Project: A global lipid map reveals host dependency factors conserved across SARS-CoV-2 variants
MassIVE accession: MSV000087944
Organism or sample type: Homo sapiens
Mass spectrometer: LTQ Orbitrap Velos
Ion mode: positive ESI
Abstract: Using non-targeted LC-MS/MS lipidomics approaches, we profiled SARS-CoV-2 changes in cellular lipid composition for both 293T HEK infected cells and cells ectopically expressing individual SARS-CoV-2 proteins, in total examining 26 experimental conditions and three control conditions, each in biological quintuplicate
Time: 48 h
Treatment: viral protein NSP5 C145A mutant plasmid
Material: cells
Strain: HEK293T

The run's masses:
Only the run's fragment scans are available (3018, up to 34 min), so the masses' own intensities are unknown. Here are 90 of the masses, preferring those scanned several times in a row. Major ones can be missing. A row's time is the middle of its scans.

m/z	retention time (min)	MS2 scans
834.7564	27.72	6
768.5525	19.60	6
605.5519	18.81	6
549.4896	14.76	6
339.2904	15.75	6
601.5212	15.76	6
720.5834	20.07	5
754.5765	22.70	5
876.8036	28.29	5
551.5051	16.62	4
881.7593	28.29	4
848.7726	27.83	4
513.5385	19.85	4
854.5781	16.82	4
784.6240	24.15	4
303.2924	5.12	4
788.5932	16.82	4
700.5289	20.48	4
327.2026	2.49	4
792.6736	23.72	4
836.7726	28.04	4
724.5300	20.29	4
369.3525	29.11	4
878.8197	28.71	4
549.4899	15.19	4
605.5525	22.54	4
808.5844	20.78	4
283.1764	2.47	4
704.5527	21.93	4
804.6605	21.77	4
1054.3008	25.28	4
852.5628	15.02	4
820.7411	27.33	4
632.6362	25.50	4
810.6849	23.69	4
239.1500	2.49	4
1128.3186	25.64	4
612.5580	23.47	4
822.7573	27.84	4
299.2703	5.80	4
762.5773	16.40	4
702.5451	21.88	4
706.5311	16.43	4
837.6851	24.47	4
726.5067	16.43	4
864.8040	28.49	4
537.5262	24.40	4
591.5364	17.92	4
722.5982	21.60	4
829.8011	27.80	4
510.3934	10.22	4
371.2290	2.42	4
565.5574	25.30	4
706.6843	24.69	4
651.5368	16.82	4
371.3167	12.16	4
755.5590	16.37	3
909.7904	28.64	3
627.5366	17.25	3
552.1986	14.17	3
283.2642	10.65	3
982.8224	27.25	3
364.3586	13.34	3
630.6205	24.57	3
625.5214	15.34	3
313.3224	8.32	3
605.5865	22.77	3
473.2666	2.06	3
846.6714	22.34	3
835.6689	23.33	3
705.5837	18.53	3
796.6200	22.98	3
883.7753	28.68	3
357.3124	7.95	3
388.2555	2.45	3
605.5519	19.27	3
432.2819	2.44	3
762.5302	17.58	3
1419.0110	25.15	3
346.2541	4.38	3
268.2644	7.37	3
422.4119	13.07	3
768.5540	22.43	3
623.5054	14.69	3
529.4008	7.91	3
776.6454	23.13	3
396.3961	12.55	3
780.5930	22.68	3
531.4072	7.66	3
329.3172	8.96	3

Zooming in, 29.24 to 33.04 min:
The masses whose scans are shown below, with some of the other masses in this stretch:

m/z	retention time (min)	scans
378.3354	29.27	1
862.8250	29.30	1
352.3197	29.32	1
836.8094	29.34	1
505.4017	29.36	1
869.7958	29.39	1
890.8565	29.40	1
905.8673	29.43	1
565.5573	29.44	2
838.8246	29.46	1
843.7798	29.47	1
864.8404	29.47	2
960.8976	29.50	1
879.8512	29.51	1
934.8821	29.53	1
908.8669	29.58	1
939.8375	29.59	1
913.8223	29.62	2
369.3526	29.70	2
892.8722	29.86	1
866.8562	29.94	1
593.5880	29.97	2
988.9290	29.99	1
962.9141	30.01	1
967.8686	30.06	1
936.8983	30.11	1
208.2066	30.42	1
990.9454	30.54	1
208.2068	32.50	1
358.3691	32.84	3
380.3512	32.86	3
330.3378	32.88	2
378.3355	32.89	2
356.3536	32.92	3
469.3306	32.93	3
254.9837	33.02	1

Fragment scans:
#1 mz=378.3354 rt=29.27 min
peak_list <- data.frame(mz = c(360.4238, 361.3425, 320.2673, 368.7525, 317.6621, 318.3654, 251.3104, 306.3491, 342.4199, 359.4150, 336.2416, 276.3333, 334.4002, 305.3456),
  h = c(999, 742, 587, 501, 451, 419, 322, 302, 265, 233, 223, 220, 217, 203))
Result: Ion formula C22H45NNaO2+; adduct and structure open. Another ion of the same compound would help confirm this. Much of the strong signal is not assigned to this ion.

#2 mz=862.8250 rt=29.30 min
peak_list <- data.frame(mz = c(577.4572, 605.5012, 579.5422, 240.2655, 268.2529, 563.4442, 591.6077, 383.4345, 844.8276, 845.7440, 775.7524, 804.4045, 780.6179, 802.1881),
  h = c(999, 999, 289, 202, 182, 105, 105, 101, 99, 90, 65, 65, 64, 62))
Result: Best ion formula, uncertain: C55H108NO5+. Much of the strong signal is not assigned to this ion.

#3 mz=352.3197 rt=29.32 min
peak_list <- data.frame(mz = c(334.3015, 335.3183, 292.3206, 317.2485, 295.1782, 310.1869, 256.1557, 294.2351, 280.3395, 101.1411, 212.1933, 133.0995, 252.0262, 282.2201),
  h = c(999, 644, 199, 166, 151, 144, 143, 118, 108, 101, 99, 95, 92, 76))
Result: Ion formula C20H43NNaO2+; adduct and structure open. Another ion of the same compound would help confirm this. Much of the strong signal is not assigned to this ion.

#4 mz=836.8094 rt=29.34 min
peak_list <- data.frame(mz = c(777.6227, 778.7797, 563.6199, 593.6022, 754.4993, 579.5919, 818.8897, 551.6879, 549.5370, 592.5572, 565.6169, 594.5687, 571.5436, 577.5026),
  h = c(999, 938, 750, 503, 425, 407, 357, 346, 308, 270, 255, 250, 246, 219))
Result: Best ion formula, uncertain: C53H106NO5+. This scan alone may not settle the call.

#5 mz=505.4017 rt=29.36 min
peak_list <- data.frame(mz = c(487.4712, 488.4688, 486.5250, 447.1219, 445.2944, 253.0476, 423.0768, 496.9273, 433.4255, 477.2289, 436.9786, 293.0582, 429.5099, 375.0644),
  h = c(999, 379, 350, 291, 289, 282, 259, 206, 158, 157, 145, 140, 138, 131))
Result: Best ion formula, uncertain: C30H53N2O4+. This scan alone may not settle the call. Much of the strong signal is not assigned to this ion.

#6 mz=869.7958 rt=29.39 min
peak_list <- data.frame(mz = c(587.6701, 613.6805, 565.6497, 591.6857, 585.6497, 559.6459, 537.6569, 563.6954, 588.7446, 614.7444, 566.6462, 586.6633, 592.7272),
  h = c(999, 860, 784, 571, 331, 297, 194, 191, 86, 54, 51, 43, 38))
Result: Best ion formula, uncertain: C55H106NaO5+. Another ion of the same compound would help confirm this.

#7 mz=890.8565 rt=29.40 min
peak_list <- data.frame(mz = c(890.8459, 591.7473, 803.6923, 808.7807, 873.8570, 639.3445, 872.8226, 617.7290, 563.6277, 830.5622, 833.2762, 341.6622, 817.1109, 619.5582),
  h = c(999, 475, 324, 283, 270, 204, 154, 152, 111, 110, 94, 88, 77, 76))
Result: Best ion formula, uncertain: C57H112NO5+. This scan alone may not settle the call.

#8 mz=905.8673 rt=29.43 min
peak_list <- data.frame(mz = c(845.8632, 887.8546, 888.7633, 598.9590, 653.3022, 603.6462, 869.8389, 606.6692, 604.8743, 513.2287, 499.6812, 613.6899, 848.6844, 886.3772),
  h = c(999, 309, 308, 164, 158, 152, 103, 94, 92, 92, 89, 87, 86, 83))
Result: Best ion formula, uncertain: C57H113N2O5+.

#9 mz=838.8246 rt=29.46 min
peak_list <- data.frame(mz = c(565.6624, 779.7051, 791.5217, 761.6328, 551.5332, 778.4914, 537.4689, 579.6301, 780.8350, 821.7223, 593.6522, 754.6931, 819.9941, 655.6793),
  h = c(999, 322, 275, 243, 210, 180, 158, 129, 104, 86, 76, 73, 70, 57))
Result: Best ion formula, uncertain: C53H108NO5+. This scan alone may not settle the call.

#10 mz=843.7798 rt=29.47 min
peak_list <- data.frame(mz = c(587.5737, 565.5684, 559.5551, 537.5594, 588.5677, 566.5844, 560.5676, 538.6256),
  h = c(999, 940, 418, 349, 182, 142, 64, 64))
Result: Best ion formula, uncertain: C53H104NaO5+. Another ion of the same compound would help confirm this.

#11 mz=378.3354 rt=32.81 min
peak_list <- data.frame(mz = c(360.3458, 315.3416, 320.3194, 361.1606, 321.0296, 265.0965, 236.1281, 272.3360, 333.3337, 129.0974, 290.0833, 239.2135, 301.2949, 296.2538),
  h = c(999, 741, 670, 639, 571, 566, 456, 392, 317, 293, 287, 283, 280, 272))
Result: Ion formula C22H45NNaO2+; adduct and structure open. Another ion of the same compound would help confirm this. Much of the strong signal is not assigned to this ion.

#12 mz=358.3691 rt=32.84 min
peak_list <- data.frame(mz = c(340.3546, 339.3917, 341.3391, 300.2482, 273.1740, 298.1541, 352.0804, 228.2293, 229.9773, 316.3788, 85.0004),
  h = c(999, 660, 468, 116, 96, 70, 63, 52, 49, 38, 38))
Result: Ion formula C22H48NO2+; adduct and structure open.

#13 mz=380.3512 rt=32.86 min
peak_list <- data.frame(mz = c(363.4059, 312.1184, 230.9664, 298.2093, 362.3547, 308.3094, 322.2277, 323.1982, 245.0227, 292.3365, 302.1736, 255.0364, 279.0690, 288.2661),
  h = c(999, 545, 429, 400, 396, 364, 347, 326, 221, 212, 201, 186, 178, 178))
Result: Best ion formula, uncertain: C22H47NNaO2+. Another ion of the same compound would help confirm this. Much of the strong signal is not assigned to this ion.

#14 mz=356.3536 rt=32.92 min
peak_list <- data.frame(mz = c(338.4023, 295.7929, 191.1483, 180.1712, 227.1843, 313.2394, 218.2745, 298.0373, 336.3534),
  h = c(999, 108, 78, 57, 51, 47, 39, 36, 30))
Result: Best ion formula, uncertain: C22H46NO2+. Much of the strong signal is not assigned to this ion.

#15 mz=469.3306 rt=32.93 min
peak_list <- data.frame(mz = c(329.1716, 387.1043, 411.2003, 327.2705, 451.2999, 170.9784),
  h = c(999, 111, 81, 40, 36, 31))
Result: Best ion formula, uncertain: C28H46NaO4+. This scan alone may not settle the call.

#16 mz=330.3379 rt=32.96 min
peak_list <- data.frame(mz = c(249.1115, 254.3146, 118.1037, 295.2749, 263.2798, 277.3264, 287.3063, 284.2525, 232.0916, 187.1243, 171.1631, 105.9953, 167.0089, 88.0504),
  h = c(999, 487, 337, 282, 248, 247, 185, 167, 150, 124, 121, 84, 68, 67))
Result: Best ion formula, uncertain: C20H44NO2+. This scan alone may not settle the call. Much of the strong signal is not assigned to this ion.

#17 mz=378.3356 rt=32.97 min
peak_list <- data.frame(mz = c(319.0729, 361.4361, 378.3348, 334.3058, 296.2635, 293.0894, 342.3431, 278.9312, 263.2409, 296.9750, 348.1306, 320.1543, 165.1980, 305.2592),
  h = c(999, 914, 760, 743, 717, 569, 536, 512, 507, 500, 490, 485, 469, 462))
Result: Best ion formula, uncertain: C22H45NNaO2+. Another ion of the same compound would help confirm this. Much of the strong signal is not assigned to this ion.

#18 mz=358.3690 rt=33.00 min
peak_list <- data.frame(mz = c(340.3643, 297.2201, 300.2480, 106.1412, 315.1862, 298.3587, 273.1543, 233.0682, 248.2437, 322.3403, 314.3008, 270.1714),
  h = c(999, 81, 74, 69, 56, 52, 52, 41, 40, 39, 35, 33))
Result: Best ion formula, uncertain: C22H48NO2+.

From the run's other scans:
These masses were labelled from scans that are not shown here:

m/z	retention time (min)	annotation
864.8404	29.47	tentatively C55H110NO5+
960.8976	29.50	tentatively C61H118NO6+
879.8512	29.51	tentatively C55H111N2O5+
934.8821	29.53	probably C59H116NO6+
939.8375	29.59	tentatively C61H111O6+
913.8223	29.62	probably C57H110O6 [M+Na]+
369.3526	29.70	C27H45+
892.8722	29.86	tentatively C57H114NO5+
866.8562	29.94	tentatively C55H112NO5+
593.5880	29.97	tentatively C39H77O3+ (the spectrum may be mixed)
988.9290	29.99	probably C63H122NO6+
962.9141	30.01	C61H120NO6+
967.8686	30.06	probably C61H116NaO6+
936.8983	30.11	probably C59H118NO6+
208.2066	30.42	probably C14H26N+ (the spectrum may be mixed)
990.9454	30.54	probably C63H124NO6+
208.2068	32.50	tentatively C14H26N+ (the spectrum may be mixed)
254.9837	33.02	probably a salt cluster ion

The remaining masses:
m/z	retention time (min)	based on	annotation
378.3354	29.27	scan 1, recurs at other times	probably C22H45NNaO2+ (the spectrum may be mixed) (perhaps background, or a peak's tail)
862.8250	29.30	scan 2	tentatively C55H108NO5+ (the spectrum may be mixed)
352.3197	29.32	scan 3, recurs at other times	probably C20H43NNaO2+ (the spectrum may be mixed) (perhaps background, or a peak's tail)
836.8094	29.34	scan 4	tentatively C53H106NO5+
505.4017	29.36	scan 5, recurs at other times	tentatively C30H53N2O4+ (the spectrum may be mixed) (perhaps background, or a peak's tail)
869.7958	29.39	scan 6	tentatively C55H106NaO5+
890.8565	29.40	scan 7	tentatively C57H112NO5+
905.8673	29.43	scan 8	tentatively C57H113N2O5+
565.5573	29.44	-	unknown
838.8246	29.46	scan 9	tentatively C53H108NO5+
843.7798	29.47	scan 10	tentatively C53H104NaO5+
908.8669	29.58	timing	probably [M+NH4]+ of the molecule that gives 913.8223 (C57H110O6)
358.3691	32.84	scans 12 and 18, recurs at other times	probably C22H48NO2+ (perhaps background, or a peak's tail)
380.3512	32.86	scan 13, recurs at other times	tentatively C22H47NNaO2+ (the spectrum may be mixed) (perhaps background, or a peak's tail)
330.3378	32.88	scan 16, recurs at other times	tentatively C20H44NO2+ (the spectrum may be mixed) (perhaps background, or a peak's tail)
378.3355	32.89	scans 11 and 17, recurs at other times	probably C22H45NNaO2+ (the spectrum may be mixed) (perhaps background, or a peak's tail)
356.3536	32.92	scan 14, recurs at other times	tentatively C22H46NO2+ (the spectrum may be mixed) (perhaps background, or a peak's tail)
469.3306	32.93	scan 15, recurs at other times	tentatively C28H46NaO4+ (perhaps background, or a peak's tail)

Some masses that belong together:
- At 29.62 min, 2 masses probably come from one molecule, C57H110O6: 913.8223 [M+Na]+ and 908.8669 [M+NH4]+.